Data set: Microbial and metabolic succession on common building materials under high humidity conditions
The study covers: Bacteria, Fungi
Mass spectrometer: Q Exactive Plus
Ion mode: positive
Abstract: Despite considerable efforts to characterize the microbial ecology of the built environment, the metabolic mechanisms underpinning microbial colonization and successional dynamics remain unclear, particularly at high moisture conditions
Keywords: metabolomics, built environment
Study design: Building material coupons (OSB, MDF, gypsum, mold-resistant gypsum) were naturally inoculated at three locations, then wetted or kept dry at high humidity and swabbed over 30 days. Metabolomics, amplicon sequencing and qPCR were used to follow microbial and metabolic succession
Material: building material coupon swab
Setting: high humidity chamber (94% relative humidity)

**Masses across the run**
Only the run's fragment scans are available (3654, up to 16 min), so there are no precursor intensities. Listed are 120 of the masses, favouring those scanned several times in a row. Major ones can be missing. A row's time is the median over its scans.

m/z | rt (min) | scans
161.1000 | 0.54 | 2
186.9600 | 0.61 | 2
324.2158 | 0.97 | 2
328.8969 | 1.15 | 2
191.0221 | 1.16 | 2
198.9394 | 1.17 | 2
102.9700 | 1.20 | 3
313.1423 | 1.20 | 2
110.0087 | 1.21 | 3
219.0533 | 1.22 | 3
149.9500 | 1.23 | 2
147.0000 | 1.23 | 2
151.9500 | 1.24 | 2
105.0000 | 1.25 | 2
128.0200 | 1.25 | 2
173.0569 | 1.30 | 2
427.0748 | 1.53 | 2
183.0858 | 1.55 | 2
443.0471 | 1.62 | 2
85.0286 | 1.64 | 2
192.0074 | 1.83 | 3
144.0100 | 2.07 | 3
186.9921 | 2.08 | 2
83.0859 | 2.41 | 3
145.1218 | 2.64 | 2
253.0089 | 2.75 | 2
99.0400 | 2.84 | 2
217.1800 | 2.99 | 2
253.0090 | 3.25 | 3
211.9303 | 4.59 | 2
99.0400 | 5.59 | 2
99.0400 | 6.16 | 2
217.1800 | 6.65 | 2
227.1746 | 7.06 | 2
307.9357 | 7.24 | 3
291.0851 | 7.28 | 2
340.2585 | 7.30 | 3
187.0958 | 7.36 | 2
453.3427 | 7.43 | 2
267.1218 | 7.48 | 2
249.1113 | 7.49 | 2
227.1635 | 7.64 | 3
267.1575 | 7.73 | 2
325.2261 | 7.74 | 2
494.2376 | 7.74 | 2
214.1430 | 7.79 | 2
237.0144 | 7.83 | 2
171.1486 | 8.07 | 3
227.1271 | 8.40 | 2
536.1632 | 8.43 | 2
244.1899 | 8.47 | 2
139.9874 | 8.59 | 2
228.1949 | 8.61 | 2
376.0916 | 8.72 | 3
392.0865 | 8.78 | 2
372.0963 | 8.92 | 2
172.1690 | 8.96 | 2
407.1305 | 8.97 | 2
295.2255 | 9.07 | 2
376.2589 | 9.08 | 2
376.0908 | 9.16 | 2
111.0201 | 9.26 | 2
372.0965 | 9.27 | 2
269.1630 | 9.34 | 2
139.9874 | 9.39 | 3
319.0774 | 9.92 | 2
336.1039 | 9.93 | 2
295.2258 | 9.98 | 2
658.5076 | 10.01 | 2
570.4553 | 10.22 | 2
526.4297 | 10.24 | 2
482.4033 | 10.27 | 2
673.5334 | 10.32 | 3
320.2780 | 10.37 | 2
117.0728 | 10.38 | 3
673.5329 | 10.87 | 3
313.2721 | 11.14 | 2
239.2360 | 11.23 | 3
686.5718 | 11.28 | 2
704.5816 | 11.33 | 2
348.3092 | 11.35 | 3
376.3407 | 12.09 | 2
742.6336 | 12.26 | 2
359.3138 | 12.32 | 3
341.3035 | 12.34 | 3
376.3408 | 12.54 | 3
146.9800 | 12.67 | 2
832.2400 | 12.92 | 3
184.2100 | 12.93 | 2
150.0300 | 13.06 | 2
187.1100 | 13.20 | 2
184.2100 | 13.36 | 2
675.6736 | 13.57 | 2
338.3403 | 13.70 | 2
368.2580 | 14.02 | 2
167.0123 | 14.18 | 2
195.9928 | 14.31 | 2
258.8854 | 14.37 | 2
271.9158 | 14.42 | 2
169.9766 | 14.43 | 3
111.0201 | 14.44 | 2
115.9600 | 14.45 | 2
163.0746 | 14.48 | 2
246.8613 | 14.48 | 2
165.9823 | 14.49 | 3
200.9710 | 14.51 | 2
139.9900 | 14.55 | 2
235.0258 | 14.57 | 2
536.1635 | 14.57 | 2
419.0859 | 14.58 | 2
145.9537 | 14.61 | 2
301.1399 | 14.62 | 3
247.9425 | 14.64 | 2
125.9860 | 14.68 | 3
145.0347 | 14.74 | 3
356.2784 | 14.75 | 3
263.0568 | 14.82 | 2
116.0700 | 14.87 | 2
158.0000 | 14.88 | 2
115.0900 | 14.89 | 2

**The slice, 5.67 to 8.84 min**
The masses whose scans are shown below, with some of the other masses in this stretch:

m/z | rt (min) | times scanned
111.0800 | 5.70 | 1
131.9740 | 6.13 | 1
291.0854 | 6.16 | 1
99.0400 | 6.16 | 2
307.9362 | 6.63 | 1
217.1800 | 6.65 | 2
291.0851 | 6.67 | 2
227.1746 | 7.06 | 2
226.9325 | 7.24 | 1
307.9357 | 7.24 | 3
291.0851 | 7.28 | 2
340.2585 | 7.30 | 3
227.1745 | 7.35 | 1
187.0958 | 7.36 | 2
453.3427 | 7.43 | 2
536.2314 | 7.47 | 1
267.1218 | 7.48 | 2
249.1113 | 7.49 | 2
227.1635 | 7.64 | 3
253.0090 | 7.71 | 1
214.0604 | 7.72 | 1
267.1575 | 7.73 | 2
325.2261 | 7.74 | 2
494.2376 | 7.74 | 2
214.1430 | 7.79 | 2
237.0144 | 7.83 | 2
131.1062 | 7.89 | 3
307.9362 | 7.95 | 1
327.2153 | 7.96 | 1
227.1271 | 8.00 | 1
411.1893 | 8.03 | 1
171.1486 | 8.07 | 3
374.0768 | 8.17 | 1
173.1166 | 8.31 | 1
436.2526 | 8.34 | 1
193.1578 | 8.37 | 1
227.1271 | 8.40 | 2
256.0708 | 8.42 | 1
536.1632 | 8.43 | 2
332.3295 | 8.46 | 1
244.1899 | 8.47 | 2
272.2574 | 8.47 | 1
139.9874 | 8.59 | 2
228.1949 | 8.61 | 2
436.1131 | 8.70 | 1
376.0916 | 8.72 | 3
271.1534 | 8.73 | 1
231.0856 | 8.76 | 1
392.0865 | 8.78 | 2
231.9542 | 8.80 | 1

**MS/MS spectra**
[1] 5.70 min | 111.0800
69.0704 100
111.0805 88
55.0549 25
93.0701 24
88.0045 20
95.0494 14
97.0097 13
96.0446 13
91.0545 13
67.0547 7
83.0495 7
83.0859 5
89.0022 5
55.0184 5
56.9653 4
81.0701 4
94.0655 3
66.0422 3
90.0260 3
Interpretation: Ion C7H11O+, likely [M+H]+ of C7H10O; structure open. (p = 0.73). Likely class: Organooxygen compounds.
Peak assignments:
55.0184 C3H3O+ (loss of C4H8)
55.0549 C4H7+ (loss of C3H4O)
67.0547 C5H7+ (loss of C2H4O)
69.0704 C5H9+ (loss of C2H2O)
83.0495 C5H7O+ (loss of C2H4)
83.0859 C6H11+ (loss of CO)
93.0701 C7H9+ (loss of H2O)
95.0494 C6H7O+ (loss of CH4)
111.0805 C7H11O+ precursor
Candidates for C7H10O [M+H]+, with the chance of each:
12% hepta-3,5-dien-2-one, CC=CC=CC(C)=O
6% 4-methylhexa-3,5-dien-2-one, C=CC(C)=CC(C)=O
82% none of these

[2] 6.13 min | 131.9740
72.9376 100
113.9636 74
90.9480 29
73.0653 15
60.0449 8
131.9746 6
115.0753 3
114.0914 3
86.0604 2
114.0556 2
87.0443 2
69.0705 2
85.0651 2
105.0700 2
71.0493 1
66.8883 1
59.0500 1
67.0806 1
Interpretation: Likely inorganic or metal-containing ion. (p = 0.80)

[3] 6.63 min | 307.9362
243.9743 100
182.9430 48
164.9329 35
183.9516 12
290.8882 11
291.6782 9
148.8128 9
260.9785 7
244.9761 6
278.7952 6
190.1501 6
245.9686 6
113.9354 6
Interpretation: Likely inorganic or metal-containing ion. (p = 0.80)

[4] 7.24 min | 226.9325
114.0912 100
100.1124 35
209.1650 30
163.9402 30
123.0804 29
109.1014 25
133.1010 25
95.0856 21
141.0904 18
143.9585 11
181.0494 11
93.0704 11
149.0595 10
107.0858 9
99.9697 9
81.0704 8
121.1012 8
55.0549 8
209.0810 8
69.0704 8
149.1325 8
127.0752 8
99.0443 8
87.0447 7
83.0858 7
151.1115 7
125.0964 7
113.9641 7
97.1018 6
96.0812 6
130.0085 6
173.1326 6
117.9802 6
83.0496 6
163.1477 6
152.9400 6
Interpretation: No annotation.

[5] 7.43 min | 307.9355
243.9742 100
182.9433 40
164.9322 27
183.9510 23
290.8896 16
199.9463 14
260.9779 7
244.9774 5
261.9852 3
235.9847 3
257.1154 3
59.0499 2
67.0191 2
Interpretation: Likely inorganic or metal-containing ion. (p = 0.80)

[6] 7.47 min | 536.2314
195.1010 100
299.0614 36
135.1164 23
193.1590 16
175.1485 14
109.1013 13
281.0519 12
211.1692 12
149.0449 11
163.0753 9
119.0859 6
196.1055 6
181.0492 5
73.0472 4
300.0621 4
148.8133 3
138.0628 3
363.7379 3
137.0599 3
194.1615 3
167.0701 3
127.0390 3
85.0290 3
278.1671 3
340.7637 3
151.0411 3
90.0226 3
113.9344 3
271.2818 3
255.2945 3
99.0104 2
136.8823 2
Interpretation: By mass alone: 119.0859 C9H11+, 109.1013 C8H13+.

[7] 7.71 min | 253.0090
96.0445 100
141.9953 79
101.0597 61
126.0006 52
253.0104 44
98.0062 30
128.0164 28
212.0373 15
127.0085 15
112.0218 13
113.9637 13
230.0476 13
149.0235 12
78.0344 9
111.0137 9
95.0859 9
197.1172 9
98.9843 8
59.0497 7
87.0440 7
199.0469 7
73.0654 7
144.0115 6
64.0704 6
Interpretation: [M+H]+ of C10H8N2O2S2; probably Dipyrithione, [O-][n+]1ccccc1SSc1cccc[n+]1[O-] or a near isomer. (p = 0.88). Likely class: Pyridines and derivatives.
Peak assignments:
78.0344 C5H4N+
96.0445 C5H6NO+
98.0062 C4H4NS+
112.0218 C5H6NS+
113.9637 C3NO2S+
126.0006 C5H4NOS+
128.0164 C5H6NOS+
141.9953 C5H4NO2S+
144.0115 C5H6NO2S+
253.0104 C10H9N2O2S2+ precursor
Candidates for C10H8N2O2S2 [M+H]+, with the chance of each:
43% Dipyrithione, [O-][n+]1ccccc1SSc1cccc[n+]1[O-]
57% none of these

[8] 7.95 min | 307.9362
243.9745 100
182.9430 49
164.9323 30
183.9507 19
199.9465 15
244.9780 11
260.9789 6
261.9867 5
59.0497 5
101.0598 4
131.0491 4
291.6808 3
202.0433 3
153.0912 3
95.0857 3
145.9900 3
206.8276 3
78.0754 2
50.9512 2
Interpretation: Likely inorganic or metal-containing ion. (p = 0.80)

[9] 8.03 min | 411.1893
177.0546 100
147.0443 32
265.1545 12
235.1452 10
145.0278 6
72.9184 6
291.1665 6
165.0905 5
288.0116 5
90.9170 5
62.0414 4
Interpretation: Tentatively COc1cc(C=CC(=O)NCCCCNC(=O)C=Cc2ccc(O)cc2)ccc1O (C23H26N2O5, [M+H]+). (p = 0.70). Likely class: Cinnamic acids and derivatives.
Peak assignments:
145.0278 C9H5O2+
147.0443 C9H7O2+
165.0905 C10H13O2+
177.0546 C10H9O3+
235.1452 C13H19N2O2+
265.1545 C14H21N2O3+
Candidates for C23H26N2O5 [M+H]+, with the chance of each:
70% COc1cc(C=CC(=O)NCCCCNC(=O)C=Cc2ccc(O)cc2)ccc1O
4% Coumaroyl feruloylputrescine, COc1cc(C=CC(=O)N(CCCCN)C(=O)C=Cc2ccc(O)cc2)ccc1O
26% none of these

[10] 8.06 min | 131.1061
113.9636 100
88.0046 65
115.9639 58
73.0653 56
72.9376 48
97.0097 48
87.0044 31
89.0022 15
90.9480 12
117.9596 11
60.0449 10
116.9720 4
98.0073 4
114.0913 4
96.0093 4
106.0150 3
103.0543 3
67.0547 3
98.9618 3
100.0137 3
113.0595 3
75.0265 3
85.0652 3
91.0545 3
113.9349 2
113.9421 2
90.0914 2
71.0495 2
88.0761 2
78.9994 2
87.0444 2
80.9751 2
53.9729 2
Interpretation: Ion C7H15O2+, likely [M+H]+ of C7H14O2; structure open. Much of the strong signal is not assigned to this ion.

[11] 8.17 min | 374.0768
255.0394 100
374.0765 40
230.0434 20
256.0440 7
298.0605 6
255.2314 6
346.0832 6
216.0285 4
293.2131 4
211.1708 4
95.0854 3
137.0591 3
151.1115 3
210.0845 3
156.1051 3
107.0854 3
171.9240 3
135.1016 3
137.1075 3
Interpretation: Best ion formula, uncertain: C20H12N3O5+. This ion alone may not settle the call. (p = 0.87).
Peak assignments:
216.0285 C11H6NO4+
230.0434 C12H8NO4+
255.0394 C13H7N2O4+
346.0832 C19H12N3O4+ (loss of CO)
374.0765 C20H12N3O5+ precursor

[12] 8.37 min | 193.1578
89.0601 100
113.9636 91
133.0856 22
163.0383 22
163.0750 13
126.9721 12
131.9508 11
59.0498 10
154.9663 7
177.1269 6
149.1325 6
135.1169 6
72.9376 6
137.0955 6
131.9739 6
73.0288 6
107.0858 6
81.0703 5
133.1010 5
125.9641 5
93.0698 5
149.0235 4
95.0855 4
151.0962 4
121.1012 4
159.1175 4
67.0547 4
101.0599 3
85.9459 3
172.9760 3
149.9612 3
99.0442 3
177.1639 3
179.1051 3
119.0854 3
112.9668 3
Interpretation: Composition C13H21O+; not identified further. This scan alone may not settle the call. Much of the strong signal is not assigned to this ion.

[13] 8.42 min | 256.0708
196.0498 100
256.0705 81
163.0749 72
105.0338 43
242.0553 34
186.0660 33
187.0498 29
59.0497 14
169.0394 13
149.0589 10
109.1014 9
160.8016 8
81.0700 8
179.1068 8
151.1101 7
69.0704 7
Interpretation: Precursor loses C2H4O2 to 196.0498. Candidate ion formulas, none certain: C13H10N3O3+, score 0.88. The first would be C13H9N3O3 as [M+H]+. Under C13H10N3O3+: peaks explained: 242.0553 C12H8N3O3+, 196.0498 C11H6N3O+, 187.0498 C10H7N2O2+, 186.0660 C10H8N3O+, 105.0338 C7H5O+.

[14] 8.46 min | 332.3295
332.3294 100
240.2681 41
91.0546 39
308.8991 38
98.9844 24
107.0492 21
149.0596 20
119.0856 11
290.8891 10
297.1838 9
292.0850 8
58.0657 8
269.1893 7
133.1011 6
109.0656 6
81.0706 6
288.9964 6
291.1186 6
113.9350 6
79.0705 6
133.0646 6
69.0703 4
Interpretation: [M]+ of C23H42N; probably Benzyl-dimethyl-tetradecylammonium, CCCCCCCCCCCCCC[N+](C)(C)Cc1ccccc1 or a near isomer.

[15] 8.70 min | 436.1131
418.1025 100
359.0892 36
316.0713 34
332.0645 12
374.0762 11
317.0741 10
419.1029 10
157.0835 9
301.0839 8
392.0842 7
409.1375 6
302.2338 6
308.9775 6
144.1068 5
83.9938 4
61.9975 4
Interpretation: Precursor loses H2O to 418.1025. Candidate ion formulas, none certain: C20H20F2N3O4S+, score 0.27; C20H17F3N3O5+, score 0.21.

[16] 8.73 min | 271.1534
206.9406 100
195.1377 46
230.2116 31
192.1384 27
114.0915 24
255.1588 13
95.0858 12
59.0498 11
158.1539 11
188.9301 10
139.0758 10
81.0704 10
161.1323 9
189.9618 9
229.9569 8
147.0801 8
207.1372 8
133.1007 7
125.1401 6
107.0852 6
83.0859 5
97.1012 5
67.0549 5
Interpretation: By mass alone: 161.1323 C12H17+, 97.1012 C7H13+, 95.0858 C7H11+, 83.0859 C6H11+, 81.0704 C6H9+, 67.0549 C5H7+, 59.0498 C3H7O+.

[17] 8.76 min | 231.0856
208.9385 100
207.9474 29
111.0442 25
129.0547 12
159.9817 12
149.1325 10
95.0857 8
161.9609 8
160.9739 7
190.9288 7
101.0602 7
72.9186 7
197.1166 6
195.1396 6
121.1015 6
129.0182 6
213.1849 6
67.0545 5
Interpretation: Best ion formula, uncertain: C10H15O6+. Much of the strong signal is not assigned to this ion.

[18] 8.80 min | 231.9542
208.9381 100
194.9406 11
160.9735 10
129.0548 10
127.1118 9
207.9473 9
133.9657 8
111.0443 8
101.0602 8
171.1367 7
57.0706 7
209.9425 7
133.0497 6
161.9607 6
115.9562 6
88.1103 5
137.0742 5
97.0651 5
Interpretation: Likely inorganic or metal-containing ion. This scan alone may not settle the call. (p = 0.77)

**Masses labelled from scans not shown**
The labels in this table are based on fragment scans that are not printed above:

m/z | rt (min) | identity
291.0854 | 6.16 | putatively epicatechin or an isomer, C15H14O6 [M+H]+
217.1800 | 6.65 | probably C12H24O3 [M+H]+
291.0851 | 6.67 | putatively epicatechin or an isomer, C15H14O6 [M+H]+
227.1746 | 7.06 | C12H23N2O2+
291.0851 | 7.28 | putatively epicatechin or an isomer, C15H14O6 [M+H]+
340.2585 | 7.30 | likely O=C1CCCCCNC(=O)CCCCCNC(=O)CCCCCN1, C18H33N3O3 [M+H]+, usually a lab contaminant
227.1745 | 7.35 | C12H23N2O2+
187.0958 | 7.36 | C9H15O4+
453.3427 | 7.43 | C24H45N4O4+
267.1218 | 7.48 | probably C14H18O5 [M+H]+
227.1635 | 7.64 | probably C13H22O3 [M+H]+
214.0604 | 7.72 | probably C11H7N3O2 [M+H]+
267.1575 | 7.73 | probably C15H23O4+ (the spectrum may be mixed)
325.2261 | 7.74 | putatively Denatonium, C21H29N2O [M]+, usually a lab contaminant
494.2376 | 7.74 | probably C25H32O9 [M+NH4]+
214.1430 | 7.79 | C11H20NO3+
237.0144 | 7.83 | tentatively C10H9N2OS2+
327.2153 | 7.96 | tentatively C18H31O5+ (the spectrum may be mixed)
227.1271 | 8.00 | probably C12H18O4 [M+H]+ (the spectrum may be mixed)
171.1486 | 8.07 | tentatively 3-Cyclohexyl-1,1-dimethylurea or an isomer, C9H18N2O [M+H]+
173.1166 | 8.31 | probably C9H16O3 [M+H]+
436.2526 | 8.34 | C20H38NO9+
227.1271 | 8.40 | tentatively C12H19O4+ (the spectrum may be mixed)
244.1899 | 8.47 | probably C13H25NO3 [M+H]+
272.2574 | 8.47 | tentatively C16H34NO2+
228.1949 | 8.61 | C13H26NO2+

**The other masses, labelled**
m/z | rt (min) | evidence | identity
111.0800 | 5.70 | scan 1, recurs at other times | probably C7H10O [M+H]+ (perhaps background, or a peak's tail)
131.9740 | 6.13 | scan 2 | probably an inorganic or metal-containing ion
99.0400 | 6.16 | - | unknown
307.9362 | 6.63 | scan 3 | probably an inorganic or metal-containing ion
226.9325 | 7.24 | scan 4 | unknown
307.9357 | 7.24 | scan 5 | probably an inorganic or metal-containing ion
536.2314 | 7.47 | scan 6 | unknown
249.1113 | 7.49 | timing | probably [M+H-H2O]+ of the molecule that gives 267.1218 (C14H18O5)
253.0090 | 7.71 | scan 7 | likely Dipyrithione or an isomer, C10H8N2O2S2 [M+H]+, usually a lab contaminant
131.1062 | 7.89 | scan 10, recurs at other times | probably C7H14O2 [M+H]+ (the spectrum may be mixed) (perhaps background, or a peak's tail)
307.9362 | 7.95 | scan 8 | probably an inorganic or metal-containing ion
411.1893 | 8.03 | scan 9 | tentatively COc1cc(C=CC(=O)NCCCCNC(=O)C=Cc2ccc(O)cc2)ccc1O, C23H26N2O5 [M+H]+
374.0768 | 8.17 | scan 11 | tentatively C20H12N3O5+
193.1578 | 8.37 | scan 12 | probably C13H21O+ (the spectrum may be mixed)
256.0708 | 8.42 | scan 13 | unknown
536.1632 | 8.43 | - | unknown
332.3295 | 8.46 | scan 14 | likely Benzyl-dimethyl-tetradecylammonium or an isomer, C23H42N [M]+, usually a lab contaminant
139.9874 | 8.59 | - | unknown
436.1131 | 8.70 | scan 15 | unknown
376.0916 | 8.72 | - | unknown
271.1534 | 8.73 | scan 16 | unknown
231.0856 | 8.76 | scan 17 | tentatively C10H15O6+ (the spectrum may be mixed)
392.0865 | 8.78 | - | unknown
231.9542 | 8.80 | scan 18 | probably an inorganic or metal-containing ion

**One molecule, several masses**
- At 7.48 min, 2 masses probably come from one molecule, C14H18O5: 267.1218 [M+H]+ and 249.1113 [M+H-H2O]+.